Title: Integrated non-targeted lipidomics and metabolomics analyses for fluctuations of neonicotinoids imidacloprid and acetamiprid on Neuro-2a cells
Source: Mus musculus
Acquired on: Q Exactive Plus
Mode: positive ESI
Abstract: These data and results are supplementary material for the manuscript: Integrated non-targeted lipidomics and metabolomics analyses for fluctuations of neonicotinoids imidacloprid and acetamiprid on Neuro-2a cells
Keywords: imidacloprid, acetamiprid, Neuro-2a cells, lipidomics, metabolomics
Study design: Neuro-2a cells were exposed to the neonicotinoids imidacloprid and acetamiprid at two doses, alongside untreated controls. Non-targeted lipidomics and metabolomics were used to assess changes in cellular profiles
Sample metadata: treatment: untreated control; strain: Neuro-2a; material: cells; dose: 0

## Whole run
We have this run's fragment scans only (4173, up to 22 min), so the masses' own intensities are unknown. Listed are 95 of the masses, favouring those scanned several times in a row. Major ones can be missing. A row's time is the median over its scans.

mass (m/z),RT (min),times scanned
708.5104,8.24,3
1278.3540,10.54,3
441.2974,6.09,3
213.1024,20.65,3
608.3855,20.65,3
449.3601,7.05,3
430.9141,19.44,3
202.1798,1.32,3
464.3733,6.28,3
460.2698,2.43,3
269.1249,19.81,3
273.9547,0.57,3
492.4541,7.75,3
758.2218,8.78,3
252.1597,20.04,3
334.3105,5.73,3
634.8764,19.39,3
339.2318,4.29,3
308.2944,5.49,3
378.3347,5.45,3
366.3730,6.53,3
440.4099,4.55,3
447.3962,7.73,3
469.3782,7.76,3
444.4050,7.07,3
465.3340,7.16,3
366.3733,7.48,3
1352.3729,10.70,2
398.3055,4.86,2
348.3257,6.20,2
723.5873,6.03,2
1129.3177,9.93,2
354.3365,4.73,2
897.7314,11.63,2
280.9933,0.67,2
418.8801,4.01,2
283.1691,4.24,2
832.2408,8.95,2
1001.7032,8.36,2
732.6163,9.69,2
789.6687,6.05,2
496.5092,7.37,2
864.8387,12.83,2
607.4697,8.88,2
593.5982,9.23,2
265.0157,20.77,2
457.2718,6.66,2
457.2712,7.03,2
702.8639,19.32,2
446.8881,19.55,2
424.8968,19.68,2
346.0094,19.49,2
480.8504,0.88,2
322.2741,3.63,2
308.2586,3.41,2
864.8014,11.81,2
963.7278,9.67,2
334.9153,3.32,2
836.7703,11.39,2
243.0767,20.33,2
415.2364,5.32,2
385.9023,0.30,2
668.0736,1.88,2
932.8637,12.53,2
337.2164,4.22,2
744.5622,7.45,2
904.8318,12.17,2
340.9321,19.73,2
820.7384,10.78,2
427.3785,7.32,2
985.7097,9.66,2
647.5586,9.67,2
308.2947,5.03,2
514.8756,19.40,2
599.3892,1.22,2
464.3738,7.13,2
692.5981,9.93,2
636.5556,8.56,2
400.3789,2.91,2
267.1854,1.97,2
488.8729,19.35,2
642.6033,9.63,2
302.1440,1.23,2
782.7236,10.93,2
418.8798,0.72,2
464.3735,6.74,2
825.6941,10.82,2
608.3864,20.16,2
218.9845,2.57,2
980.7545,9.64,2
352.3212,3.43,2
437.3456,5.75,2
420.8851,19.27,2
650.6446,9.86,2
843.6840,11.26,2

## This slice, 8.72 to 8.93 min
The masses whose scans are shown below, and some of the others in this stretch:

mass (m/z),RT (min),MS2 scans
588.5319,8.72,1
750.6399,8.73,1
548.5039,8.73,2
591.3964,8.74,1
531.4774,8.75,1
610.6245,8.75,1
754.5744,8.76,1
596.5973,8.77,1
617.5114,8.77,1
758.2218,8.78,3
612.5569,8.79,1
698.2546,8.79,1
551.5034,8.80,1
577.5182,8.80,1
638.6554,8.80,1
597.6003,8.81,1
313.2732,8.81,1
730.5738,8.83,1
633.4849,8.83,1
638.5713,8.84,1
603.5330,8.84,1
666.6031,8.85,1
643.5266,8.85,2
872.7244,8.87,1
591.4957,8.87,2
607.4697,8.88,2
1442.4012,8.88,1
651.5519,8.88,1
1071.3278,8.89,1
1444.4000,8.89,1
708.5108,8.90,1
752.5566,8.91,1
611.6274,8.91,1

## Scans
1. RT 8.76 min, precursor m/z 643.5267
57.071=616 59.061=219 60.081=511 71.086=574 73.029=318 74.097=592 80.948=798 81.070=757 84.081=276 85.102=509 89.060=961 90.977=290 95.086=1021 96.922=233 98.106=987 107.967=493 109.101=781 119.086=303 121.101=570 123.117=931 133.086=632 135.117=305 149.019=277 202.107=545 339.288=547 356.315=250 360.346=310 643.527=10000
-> Low-mass fragments fit 135.117 C10H15+, 119.086 C9H11+, 109.101 C8H13+, 95.086 C7H11+, 89.060 C4H9O2+, 85.102 C6H13+, 84.081 C5H10N+, 81.070 C6H9+, 74.097 C4H12N+, 73.029 C3H5O2+, 71.086 C5H11+, 60.081 C3H10N+, 59.061 C2H7N2+, 57.071 C4H9+. Commonly read as 89.060 (polyethylene glycol unit), 84.081 (lysine or pipecolate immonium), though other structures fit. Formula: undetermined. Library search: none.

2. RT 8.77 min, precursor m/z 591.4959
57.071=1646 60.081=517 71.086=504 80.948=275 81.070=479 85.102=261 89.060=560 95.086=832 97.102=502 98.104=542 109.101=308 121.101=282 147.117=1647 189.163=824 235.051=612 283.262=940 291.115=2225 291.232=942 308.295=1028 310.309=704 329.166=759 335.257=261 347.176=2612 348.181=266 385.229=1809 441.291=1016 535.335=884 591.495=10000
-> Ion formula C35H68NaO5+; adduct and structure open. A better scan would help confirm this.

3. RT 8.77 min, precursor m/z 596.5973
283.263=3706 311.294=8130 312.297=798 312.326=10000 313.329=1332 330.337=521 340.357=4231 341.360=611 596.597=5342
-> Ion formula C38H78NO3+; adduct and structure open.

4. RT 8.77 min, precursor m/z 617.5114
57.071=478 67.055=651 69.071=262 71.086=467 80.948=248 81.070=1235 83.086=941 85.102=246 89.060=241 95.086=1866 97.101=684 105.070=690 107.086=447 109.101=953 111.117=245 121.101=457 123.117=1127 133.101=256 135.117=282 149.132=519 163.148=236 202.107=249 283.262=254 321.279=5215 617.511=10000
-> Likely formula C37H70O5 ([M+Na]+, ion C37H70NaO5+). Estimated probability 0.95. Class: Glycerolipids.
Assigned peaks:
  m/z 57.071 C4H9+
  m/z 67.055 C5H7+
  m/z 69.071 C5H9+
  m/z 71.086 C5H11+
  m/z 81.070 C6H9+
  m/z 83.086 C6H11+
  m/z 85.102 C6H13+
  m/z 95.086 C7H11+
  m/z 97.101 C7H13+
  m/z 105.070 C8H9+
  m/z 107.086 C8H11+
  m/z 109.101 C8H13+
  m/z 111.117 C8H15+
  m/z 133.101 C10H13+
  m/z 135.117 C10H15+
  m/z 149.132 C11H17+
  m/z 163.148 C12H19+
  m/z 321.279 C21H37O2+
  m/z 617.511 precursor

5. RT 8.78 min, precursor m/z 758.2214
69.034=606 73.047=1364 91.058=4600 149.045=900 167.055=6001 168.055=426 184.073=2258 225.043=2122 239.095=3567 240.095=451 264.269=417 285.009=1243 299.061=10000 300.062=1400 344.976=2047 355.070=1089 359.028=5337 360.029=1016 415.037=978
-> Reads as siloxane background ion. Estimated probability 0.95.

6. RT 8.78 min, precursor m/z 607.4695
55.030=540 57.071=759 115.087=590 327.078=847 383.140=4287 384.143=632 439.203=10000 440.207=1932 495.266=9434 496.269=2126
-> Tentative composition C35H68KO5+. This ion alone may not settle the call. Some main peaks are unassigned, so the spectrum may be mixed.

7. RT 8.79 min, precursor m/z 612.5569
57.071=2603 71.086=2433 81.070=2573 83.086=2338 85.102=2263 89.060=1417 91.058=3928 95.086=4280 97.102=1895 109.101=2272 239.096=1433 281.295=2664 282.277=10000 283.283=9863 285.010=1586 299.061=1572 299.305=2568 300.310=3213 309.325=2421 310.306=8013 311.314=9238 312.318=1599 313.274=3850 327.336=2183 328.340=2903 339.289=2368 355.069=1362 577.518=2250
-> Elutes with scan 4, and together they fit one molecule, C37H70O5, as [M+Na]+ there and [M+NH4]+ here. Level 3: DG 16:0_18:1 | C37H70O5 | [M+NH4]+. Double-bond positions are not determined.
Assigned peaks:
  m/z 57.071 C4H9+
  m/z 71.086 C5H11+
  m/z 81.070 C6H9+
  m/z 83.086 C6H11+
  m/z 85.102 C6H13+
  m/z 95.086 C7H11+
  m/z 97.102 C7H13+
  m/z 109.101 C8H13+
  m/z 313.274 C19H37O3+

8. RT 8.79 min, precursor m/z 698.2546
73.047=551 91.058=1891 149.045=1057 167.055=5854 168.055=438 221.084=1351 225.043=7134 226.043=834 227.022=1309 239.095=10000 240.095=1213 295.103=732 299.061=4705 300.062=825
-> Reads as siloxane background ion. Estimated probability 0.95.

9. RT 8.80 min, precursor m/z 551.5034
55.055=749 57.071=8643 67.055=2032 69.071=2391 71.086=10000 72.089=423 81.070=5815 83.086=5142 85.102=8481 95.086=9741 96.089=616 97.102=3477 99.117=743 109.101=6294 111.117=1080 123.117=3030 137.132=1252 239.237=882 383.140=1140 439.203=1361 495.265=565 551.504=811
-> Tentative composition C35H67O4+.
Assigned peaks:
  m/z 55.055 C4H7+
  m/z 57.071 C4H9+
  m/z 67.055 C5H7+
  m/z 69.071 C5H9+
  m/z 71.086 C5H11+
  m/z 81.070 C6H9+
  m/z 83.086 C6H11+
  m/z 85.102 C6H13+
  m/z 95.086 C7H11+
  m/z 97.102 C7H13+
  m/z 99.117 C7H15+
  m/z 109.101 C8H13+
  m/z 111.117 C8H15+
  m/z 137.132 C10H17+
  m/z 239.237 C16H31O+
  m/z 551.504 precursor

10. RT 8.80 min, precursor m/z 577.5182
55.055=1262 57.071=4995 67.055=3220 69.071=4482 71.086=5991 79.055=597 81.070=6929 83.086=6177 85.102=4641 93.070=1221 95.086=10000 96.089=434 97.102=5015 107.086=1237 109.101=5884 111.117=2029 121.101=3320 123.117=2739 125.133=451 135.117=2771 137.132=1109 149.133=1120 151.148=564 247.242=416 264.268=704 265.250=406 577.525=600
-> Appears at about the same time as scan 7, and together they fit one molecule, C37H70O5, as [M+NH4]+ there and [M+H-H2O]+ here. The ion is then C37H69O4+.
Assigned peaks:
  m/z 55.055 C4H7+
  m/z 57.071 C4H9+
  m/z 67.055 C5H7+
  m/z 69.071 C5H9+
  m/z 71.086 C5H11+
  m/z 79.055 C6H7+
  m/z 81.070 C6H9+
  m/z 83.086 C6H11+
  m/z 85.102 C6H13+
  m/z 93.070 C7H9+
  m/z 95.086 C7H11+
  m/z 97.102 C7H13+
  m/z 107.086 C8H11+
  m/z 109.101 C8H13+
  m/z 111.117 C8H15+
  m/z 125.133 C9H17+
  m/z 135.117 C10H15+
  m/z 137.132 C10H17+
  m/z 149.133 C11H17+
  m/z 151.148 C11H19+
  m/z 247.242 C18H31+
  m/z 577.525 precursor

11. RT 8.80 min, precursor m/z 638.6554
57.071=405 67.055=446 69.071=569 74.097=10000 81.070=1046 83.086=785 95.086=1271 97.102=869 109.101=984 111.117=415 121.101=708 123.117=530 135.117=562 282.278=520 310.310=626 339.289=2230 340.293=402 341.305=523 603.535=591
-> Low-mass fragments fit 135.117 C10H15+, 109.101 C8H13+, 97.102 C7H13+, 95.086 C7H11+, 83.086 C6H11+, 81.070 C6H9+, 74.097 C4H12N+, 69.071 C5H9+. Tentative formulas, best first: C40H84N3O2+, score 0.20. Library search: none.

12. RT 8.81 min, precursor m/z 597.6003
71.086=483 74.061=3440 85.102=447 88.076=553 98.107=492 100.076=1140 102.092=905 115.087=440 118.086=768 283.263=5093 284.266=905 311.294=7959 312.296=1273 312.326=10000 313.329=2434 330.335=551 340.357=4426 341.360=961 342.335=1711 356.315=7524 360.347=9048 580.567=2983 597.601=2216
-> Ion formula C38H78NO3+; adduct and structure open. What was isolated is the M+1 isotope of that ion.

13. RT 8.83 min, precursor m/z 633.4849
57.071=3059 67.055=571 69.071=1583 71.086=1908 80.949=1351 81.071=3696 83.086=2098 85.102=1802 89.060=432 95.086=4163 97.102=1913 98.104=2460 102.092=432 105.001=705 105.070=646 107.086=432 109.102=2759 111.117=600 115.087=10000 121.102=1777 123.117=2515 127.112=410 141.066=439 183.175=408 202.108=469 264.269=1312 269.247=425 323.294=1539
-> Elutes with scan 7, and the two masses fit one molecule, C37H70O5, as [M+NH4]+ there and [M+K]+ here. Without that clue: Low-mass fragments fit 115.087 C5H11N2O+, 111.117 C8H15+, 109.102 C8H13+, 105.070 C8H9+, 97.102 C7H13+, 95.086 C7H11+, 85.102 C6H13+, 83.086 C6H11+, 81.071 C6H9+, 71.086 C5H11+, 69.071 C5H9+, 67.055 C5H7+. Tentative formulas, best first: C37H65N2O6+, score 0.08. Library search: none.

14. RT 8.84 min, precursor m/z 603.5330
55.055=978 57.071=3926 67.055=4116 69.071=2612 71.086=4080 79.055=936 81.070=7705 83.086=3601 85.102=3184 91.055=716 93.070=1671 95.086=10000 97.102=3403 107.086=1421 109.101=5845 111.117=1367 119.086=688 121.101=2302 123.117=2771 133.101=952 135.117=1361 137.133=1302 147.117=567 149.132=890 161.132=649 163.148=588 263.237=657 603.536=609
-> Tentative composition C39H71O4+.
Assigned peaks:
  m/z 55.055 C4H7+
  m/z 57.071 C4H9+
  m/z 67.055 C5H7+
  m/z 69.071 C5H9+
  m/z 71.086 C5H11+
  m/z 79.055 C6H7+
  m/z 81.070 C6H9+
  m/z 83.086 C6H11+
  m/z 85.102 C6H13+
  m/z 91.055 C7H7+
  m/z 93.070 C7H9+
  m/z 95.086 C7H11+
  m/z 97.102 C7H13+
  m/z 107.086 C8H11+
  m/z 109.101 C8H13+
  m/z 111.117 C8H15+
  m/z 119.086 C9H11+
  m/z 133.101 C10H13+
  m/z 135.117 C10H15+
  m/z 137.133 C10H17+
  m/z 147.117 C11H15+
  m/z 149.132 C11H17+
  m/z 161.132 C12H17+
  m/z 163.148 C12H19+
  m/z 263.237 C18H31O+
  m/z 603.536 precursor

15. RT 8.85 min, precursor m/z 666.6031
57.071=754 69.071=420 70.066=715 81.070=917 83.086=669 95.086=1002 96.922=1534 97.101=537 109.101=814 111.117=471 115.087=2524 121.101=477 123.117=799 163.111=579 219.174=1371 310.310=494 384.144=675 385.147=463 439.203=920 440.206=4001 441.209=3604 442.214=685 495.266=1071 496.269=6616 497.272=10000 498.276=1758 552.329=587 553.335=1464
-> Low-mass fragments fit 115.087 C5H11N2O+, 109.101 C8H13+, 97.101 C7H13+, 95.086 C7H11+, 83.086 C6H11+, 81.070 C6H9+, 70.066 C4H8N+, 57.071 C4H9+. Formula: undetermined. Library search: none.

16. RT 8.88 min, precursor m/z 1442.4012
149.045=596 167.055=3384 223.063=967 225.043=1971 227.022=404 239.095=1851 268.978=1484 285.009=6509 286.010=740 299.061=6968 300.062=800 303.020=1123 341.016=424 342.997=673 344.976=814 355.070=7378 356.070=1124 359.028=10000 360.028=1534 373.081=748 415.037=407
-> Reads as siloxane background ion. Estimated probability 0.95.

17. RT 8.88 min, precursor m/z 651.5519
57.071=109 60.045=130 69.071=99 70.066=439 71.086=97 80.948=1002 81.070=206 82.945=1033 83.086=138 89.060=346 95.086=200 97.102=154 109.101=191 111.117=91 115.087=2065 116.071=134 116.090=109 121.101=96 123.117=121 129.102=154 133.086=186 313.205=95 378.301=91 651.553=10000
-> Low-mass fragments fit 133.086 C6H13O3+, 116.071 C5H10NO2+, 115.087 C5H11N2O+, 109.101 C8H13+, 97.102 C7H13+, 95.086 C7H11+, 89.060 C4H9O2+, 83.086 C6H11+, 81.070 C6H9+, 70.066 C4H8N+. Commonly read as 89.060 (polyethylene glycol unit), 70.066 (proline immonium), though other structures fit. Formula: undetermined. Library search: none.

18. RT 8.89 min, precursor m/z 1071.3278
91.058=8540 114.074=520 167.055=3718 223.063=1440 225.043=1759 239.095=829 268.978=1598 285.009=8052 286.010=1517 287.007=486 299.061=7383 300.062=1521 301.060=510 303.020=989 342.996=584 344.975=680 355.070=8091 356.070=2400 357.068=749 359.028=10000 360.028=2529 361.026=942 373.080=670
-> Reads as siloxane background ion. Estimated probability 0.95.

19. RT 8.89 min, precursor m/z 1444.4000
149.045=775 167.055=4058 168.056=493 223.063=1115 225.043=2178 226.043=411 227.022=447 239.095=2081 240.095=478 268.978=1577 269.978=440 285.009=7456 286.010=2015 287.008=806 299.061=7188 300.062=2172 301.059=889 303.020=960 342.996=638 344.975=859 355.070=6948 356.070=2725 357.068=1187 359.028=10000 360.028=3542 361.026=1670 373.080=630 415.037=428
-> Reads as siloxane background ion. Estimated probability 0.95.

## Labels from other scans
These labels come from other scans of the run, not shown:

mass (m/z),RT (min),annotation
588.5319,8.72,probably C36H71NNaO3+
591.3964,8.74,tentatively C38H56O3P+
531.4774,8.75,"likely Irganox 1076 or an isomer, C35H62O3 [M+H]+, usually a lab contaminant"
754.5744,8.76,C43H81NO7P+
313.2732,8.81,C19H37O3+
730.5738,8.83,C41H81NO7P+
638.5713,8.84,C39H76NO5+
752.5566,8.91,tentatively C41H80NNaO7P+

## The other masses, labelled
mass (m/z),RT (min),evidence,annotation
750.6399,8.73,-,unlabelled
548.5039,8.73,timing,"probably [M+NH4]+ of the molecule that gives 531.4774 (likely Irganox 1076 or an isomer), usually a lab contaminant"
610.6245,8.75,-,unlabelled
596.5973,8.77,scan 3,probably C38H78NO3+
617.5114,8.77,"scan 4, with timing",probably [M+Na]+ of the molecule that gives 612.5569 (DG 16:0_18:1)
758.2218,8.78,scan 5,probably a siloxane background ion
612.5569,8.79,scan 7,"DG 16:0_18:1, C37H70O5 [M+NH4]+"
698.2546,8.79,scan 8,probably a siloxane background ion
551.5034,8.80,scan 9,tentatively C35H67O4+
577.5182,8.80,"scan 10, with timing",probably [M+H-H2O]+ of the molecule that gives 612.5569 (DG 16:0_18:1)
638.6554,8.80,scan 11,unlabelled
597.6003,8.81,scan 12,perhaps an isotope peak of C38H78NO3+
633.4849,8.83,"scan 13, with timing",probably [M+K]+ of the molecule that gives 612.5569 (DG 16:0_18:1)
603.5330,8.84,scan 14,tentatively C39H71O4+
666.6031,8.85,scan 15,unlabelled
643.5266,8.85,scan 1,unlabelled
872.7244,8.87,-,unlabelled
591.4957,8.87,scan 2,probably C35H68NaO5+
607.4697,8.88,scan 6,tentatively C35H68KO5+ (the spectrum may be mixed)
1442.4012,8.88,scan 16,probably a siloxane background ion
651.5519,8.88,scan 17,unlabelled
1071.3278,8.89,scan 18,probably a siloxane background ion
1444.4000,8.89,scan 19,probably a siloxane background ion
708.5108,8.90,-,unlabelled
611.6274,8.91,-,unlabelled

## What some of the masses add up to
- At 8.75 min, 2 masses probably come from one molecule, likely Irganox 1076 or an isomer (C35H62O3), usually a lab contaminant: 531.4774 [M+H]+ and 548.5039 [M+NH4]+.
- At 8.79 min, 4 masses probably come from one molecule, DG 16:0_18:1 (C37H70O5): 612.5569 [M+NH4]+, 617.5114 [M+Na]+, 633.4849 [M+K]+ and 577.5182 [M+H-H2O]+.